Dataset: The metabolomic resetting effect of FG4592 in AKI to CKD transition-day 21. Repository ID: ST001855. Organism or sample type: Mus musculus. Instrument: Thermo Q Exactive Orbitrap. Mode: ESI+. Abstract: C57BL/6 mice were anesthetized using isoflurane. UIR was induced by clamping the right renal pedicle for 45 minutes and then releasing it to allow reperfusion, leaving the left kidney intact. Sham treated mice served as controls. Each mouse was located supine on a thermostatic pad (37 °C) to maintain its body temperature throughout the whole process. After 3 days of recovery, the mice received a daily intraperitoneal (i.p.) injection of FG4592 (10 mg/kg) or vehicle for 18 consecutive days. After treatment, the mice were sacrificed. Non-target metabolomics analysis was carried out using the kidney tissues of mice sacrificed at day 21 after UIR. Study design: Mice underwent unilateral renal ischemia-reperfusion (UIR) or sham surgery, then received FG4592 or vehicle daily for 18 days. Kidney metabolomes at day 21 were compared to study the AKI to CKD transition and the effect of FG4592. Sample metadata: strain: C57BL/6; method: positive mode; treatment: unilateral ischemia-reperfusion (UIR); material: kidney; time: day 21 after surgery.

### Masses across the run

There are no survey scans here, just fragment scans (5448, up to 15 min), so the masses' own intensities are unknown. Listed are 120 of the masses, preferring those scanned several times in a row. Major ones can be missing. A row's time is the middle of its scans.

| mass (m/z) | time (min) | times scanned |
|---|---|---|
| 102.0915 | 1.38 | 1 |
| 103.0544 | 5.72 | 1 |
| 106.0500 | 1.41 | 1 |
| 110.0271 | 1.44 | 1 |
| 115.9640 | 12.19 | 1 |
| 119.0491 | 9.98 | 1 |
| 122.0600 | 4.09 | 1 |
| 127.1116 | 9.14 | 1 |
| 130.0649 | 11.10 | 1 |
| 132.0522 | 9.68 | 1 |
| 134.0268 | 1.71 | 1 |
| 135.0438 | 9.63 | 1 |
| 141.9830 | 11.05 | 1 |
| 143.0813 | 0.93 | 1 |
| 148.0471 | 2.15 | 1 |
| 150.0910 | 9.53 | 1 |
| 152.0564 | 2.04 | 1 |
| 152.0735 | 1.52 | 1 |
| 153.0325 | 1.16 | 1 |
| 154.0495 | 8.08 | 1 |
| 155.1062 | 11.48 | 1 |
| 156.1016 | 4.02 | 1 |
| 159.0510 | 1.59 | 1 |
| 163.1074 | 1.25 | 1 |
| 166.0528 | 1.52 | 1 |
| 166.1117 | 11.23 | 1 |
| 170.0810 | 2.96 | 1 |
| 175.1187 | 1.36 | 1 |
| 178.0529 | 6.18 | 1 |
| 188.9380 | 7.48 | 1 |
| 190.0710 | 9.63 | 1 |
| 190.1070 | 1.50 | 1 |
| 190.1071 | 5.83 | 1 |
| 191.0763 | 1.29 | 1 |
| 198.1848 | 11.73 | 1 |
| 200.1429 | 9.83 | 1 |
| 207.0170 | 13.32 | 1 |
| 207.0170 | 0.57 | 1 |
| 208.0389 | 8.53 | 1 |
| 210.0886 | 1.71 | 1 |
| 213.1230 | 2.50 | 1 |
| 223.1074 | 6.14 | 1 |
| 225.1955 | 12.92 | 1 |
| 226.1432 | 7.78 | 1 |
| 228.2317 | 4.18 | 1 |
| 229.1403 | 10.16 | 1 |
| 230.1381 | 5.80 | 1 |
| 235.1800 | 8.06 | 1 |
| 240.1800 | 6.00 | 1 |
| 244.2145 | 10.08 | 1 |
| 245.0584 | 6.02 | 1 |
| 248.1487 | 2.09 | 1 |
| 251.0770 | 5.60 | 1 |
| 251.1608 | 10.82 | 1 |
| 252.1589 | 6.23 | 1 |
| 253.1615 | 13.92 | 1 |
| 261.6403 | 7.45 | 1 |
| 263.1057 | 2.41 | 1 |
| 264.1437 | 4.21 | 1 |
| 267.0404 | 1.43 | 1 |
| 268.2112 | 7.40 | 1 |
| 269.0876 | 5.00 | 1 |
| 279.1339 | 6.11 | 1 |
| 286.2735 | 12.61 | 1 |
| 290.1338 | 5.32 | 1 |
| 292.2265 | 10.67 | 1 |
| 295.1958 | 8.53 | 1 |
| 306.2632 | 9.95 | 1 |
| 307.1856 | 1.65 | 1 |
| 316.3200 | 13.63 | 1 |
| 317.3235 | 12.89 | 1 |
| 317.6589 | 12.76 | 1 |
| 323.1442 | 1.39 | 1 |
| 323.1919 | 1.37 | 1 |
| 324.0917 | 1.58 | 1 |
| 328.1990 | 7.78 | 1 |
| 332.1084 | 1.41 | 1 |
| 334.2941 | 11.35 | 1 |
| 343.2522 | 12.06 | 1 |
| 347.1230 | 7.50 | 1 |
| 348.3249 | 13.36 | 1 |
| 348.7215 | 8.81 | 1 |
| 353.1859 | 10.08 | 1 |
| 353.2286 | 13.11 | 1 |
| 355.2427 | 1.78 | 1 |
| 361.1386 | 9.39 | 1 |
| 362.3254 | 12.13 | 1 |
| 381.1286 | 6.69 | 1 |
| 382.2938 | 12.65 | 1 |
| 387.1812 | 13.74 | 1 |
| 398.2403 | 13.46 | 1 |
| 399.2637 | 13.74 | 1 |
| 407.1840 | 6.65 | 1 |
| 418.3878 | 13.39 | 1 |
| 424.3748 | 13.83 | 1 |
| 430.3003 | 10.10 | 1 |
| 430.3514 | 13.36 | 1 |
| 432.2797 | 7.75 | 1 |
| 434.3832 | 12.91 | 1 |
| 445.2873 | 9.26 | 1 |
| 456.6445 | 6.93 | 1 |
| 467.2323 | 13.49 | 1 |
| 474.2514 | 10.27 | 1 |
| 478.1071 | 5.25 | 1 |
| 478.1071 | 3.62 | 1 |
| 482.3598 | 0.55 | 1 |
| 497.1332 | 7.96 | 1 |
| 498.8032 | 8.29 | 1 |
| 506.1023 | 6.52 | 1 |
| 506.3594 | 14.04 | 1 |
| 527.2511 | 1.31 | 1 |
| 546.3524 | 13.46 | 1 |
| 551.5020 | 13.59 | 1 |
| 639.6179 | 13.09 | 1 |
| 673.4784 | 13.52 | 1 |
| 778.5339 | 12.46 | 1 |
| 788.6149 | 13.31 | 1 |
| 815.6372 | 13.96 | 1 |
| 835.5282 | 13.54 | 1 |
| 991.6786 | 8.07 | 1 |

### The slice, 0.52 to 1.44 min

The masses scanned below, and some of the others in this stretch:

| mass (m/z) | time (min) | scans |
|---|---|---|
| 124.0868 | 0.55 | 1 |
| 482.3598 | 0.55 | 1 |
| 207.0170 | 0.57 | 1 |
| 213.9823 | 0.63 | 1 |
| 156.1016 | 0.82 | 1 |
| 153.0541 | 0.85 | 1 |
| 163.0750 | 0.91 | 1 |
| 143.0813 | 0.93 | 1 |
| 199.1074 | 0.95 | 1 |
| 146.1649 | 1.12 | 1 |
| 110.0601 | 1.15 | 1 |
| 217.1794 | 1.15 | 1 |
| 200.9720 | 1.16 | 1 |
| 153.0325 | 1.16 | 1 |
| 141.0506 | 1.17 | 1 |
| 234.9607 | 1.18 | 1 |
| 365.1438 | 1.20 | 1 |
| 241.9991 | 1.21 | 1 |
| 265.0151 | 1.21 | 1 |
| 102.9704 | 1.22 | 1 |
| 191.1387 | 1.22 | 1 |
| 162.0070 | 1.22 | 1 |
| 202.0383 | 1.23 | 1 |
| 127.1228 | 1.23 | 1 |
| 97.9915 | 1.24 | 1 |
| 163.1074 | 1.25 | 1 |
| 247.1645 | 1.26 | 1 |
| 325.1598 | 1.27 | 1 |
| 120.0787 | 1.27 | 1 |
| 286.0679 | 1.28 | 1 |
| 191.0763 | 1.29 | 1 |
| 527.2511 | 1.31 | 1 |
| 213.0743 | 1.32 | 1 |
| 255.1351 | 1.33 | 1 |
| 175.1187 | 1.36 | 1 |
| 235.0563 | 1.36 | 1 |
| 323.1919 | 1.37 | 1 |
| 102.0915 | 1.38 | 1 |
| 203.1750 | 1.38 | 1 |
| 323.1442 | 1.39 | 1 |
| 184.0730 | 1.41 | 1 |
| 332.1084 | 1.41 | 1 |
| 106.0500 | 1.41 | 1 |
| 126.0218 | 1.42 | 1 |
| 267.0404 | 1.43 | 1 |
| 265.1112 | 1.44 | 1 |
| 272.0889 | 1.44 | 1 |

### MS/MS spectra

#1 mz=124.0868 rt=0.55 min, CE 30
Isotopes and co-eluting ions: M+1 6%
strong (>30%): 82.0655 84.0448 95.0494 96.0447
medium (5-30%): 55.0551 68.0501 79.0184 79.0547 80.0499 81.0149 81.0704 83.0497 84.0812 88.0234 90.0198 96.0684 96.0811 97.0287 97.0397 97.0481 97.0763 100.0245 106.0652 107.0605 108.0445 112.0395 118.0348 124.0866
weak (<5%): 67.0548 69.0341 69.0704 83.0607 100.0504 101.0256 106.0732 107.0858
Best ion formula, uncertain: C6H10N3+.

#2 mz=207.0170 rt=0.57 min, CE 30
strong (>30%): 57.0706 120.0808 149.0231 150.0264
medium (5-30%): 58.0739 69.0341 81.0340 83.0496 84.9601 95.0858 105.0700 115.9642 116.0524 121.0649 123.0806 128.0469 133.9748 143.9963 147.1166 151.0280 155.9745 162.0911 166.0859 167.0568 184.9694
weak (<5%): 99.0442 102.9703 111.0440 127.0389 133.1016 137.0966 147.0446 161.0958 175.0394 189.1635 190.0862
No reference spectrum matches. No confident formula. By mass alone: 149.0231 C8H5O3+, 69.0341 C4H5O+. Possible markers: 149.0231 (phthalate).

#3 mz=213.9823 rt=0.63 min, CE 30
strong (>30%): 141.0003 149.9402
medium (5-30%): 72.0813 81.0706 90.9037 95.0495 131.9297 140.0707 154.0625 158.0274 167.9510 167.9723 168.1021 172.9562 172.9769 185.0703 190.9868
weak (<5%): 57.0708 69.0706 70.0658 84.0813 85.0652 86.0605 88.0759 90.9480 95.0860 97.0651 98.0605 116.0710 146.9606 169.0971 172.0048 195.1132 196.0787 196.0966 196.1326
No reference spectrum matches. No confident formula. The spectrum may be mixed.

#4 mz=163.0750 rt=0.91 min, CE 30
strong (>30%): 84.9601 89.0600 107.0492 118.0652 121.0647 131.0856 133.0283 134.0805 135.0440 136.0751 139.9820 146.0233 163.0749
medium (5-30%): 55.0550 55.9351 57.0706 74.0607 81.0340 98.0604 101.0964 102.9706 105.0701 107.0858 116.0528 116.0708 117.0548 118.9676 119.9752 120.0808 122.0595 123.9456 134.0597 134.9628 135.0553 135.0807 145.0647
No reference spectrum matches. No confident formula. Precursor loses H2O to 145.0647, CO to 135.0807, C2H4 to 135.0440, C2H2O to 121.0647. By mass alone: 145.0647 C10H9O+, 135.0807 C9H11O+, 134.0597 C8H8NO+, 131.0856 C10H11+, 121.0647 C8H9O+, 118.0652 C8H8N+, 107.0858 C8H11+, 107.0492 C7H7O+, 105.0701 C8H9+, 101.0964 C6H13O+, 89.0600 C4H9O2+, 81.0340 C5H5O+. Possible markers: 89.0600 (polyethylene glycol unit). The spectrum may be mixed.

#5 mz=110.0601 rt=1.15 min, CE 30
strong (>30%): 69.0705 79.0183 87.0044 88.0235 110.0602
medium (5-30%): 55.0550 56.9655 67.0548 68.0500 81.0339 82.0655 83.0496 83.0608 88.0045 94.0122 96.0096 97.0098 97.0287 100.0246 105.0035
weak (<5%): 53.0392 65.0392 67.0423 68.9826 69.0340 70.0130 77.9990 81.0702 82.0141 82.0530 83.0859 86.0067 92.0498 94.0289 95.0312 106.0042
Best ion formula, uncertain: C6H8NO+. The call may need more than this one scan. Much of the strong signal is not assigned to this ion. The spectrum may be mixed.

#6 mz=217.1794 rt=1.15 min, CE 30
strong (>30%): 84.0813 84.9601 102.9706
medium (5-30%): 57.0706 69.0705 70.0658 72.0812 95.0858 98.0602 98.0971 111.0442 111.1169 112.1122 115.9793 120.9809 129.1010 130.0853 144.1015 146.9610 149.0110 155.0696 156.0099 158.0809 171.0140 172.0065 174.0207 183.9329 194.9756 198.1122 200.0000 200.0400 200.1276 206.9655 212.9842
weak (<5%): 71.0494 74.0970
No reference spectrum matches. No confident formula. By mass alone: 111.1169 C8H15+. The spectrum may be mixed.

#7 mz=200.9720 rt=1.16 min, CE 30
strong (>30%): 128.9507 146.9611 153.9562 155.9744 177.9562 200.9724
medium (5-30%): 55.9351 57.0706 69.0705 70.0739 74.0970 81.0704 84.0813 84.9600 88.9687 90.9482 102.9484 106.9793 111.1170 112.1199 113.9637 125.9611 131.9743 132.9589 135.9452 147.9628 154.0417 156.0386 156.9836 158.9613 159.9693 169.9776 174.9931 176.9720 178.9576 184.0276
Reads as inorganic or metal-containing ion.

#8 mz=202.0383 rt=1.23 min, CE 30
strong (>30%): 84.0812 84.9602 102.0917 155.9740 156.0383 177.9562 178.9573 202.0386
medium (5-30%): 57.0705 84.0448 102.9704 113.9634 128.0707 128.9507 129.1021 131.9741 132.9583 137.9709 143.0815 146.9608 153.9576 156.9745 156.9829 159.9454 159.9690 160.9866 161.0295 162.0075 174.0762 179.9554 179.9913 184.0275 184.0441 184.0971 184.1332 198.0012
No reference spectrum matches. No confident formula. By mass alone: 84.0448 C4H6NO+, 57.0705 C4H9+. The spectrum may be mixed.

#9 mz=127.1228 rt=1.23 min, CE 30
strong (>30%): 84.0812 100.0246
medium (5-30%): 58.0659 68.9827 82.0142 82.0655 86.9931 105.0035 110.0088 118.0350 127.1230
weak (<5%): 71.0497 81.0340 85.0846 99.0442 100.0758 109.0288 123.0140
Best ion formula, uncertain: C7H15N2+. This ion alone may not settle the call. The spectrum may be mixed.

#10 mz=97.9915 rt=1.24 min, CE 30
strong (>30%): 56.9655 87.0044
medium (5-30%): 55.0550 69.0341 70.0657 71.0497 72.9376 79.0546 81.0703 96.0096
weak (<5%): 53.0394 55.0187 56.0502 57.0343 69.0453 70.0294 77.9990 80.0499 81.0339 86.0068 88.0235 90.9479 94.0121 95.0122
Reads as magnesium adduct ion (MgC2H4NS+). The spectrum may be mixed.

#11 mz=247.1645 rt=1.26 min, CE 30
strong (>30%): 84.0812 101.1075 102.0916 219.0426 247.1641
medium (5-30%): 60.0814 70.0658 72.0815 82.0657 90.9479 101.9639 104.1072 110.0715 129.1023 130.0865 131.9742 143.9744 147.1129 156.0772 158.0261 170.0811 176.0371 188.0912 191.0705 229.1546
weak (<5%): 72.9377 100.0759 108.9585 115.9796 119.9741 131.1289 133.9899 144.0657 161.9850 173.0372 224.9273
Best ion formula, uncertain: C11H23N2O4+.
Assigned peaks: 247.1641 C11H23N2O4+ precursor | 229.1546 C11H21N2O3+ loss of H2O | 188.0912 C8H14NO4+ loss of C3H9N | 170.0811 C8H12NO3+ | 147.1129 C6H15N2O2+ | 144.0657 C6H10NO3+ | 130.0865 C6H12NO2+ | 129.1023 C6H13N2O+ | 104.1072 C5H14NO+ | 102.0916 C5H12NO+ | 101.1075 C5H13N2+ | 100.0759 C5H10NO+ | 84.0812 C5H10N+ | 82.0657 C5H8N+ | 72.0815 C4H10N+ | 70.0658 C4H8N+ | 60.0814 C3H10N+
Ranked candidates for C11H22N2O4 [M+H]+: Boc-Lys-OH, CC(C)(C)OC(=O)NC(CCCCN)C(=O)O (0.10) | H-Lys(Boc)-OH, CC(C)(C)OC(=O)NCCCCC(N)C(=O)O (0.04) | other (0.86)

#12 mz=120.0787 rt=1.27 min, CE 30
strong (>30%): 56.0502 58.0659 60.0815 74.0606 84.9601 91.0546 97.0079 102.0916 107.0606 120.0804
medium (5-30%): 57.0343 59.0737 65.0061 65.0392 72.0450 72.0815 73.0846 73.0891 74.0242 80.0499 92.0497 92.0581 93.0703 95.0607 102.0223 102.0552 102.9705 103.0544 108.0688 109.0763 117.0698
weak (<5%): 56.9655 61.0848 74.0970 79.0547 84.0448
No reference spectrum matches. No confident formula. By mass alone: 74.0606 C3H8NO+, 74.0242 C2H4NO2+, 72.0450 C3H6NO+. The spectrum may be mixed.

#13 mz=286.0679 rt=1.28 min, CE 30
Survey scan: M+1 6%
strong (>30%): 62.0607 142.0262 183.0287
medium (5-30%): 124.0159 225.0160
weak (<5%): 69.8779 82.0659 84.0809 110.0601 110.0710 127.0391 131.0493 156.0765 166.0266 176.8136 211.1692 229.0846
Best ion formula, uncertain: C10H17KNO6+. This ion alone may not settle the call.
Assigned peaks: 225.0160 C8H10KO5+ loss of C2H7NO | 183.0287 C8H7O5+ | 142.0262 C4H9KNO2+ | 124.0159 C4H7KNO+ | 110.0601 C6H8NO+ | 62.0607 C2H8NO+

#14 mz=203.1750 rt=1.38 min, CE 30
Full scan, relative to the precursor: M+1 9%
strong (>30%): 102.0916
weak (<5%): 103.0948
Ion formula C10H23N2O2+; adduct and structure open.
Assigned peaks: 102.0916 C5H12NO+

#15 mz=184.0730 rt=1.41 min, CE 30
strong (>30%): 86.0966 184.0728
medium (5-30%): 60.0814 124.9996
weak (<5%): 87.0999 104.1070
C5H15NO4P, seen as [M]+. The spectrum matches Phosphocholine, C[N+](C)(C)CCOP(=O)(O)O (MSI level 2). (Organic nitrogen compounds / Organonitrogen compounds).
Assigned peaks: 184.0728 C5H15NO4P+ precursor | 124.9996 C2H6O4P+ loss of C3H9N | 104.1070 C5H14NO+ choline | 86.0966 C5H12N+ loss of H3PO4 | 60.0814 C3H10N+ protonated trimethylamine

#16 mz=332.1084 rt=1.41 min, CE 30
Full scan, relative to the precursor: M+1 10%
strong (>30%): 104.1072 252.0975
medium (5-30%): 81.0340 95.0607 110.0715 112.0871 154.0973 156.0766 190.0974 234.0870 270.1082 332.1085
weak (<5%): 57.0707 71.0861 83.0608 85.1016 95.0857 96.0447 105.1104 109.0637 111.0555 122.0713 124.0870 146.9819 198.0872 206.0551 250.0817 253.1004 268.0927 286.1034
Best ion formula, uncertain: C12H18N3O8+.
Assigned peaks: 332.1085 C12H18N3O8+ precursor | 286.1034 C11H16N3O6+ loss of CH2O2 | 270.1082 C11H16N3O5+ loss of CH2O3 | 268.0927 C11H14N3O5+ loss of CH2O2 + H2O | 252.0975 C11H14N3O4+ loss of CH4O4 | 234.0870 C11H12N3O3+ | 190.0974 C10H12N3O+ | 156.0766 C6H10N3O2+ | 154.0973 C7H12N3O+ | 124.0870 C6H10N3+ | 112.0871 C5H10N3+ | 110.0715 C5H8N3+ | 104.1072 C5H14NO+ | 95.0607 C5H7N2+ | 83.0608 C4H7N2+ | 81.0340 C5H5O+

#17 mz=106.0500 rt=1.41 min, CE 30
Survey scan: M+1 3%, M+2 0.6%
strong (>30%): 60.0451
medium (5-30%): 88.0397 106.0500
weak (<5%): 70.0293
C3H7NO3, seen as [M+H]+; assigned to SERINE, NC(CO)C(=O)O. Likely class: Carboxylic acids and derivatives.
Assigned peaks: 106.0500 C3H8NO3+ precursor | 88.0397 C3H6NO2+ loss of H2O | 60.0451 C2H6NO+ loss of CH2O2
Ranked candidates for C3H7NO3 [M+H]+: SERINE, NC(CO)C(=O)O (0.92) | other (0.08)

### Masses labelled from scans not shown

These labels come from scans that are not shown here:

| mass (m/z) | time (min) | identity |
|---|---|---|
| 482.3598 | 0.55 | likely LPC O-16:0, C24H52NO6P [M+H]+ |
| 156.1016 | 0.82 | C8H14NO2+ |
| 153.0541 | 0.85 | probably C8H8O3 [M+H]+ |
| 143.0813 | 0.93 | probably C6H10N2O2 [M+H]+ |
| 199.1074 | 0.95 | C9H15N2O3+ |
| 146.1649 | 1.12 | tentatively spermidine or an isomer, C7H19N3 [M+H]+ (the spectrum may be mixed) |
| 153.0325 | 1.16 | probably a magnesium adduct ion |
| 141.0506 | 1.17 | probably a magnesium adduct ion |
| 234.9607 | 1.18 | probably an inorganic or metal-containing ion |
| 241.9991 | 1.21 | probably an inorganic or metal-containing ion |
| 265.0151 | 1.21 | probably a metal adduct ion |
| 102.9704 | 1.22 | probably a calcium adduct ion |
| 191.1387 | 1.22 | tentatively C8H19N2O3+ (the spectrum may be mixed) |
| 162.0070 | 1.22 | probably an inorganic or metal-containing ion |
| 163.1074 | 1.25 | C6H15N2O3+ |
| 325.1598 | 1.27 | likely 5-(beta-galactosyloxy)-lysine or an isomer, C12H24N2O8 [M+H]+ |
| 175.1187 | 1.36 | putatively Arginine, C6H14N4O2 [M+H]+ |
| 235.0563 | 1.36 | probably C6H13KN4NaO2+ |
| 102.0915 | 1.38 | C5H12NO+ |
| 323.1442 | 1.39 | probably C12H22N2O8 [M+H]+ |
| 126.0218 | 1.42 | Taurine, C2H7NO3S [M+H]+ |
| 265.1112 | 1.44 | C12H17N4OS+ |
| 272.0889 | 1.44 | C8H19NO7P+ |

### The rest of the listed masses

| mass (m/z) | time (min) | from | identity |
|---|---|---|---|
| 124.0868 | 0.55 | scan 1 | tentatively C6H10N3+ |
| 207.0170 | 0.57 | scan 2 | unlabelled |
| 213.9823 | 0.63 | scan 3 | unlabelled |
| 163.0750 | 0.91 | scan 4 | unlabelled |
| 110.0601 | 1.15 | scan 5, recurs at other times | tentatively C6H8NO+ (the spectrum may be mixed) (perhaps background, or a peak's tail) |
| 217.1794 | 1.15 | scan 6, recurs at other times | unlabelled (perhaps background, or a peak's tail) |
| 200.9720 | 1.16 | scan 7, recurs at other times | probably an inorganic or metal-containing ion (perhaps background, or a peak's tail) |
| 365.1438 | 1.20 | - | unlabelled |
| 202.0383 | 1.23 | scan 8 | unlabelled |
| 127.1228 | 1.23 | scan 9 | tentatively C7H15N2+ (the spectrum may be mixed) |
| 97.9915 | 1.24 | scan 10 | probably a magnesium adduct ion |
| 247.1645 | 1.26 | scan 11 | tentatively C11H23N2O4+ |
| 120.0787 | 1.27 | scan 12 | unlabelled |
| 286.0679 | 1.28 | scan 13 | tentatively C10H17KNO6+ |
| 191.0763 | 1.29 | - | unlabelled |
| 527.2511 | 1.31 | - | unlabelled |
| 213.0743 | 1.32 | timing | probably [M+K]+ of the molecule that gives 175.1187 (putatively Arginine) |
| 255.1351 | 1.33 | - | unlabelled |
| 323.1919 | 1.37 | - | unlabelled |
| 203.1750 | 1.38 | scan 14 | C10H23N2O2+ |
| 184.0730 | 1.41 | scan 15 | putatively Phosphocholine, C5H15NO4P [M]+ |
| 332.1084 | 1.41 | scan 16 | tentatively C12H18N3O8+ |
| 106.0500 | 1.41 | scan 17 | SERINE, C3H7NO3 [M+H]+ |
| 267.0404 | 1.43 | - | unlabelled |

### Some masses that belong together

- At 1.36 min, 2 masses probably come from one molecule, putatively Arginine (C6H14N4O2): 175.1187 [M+H]+ and 213.0743 [M+K]+.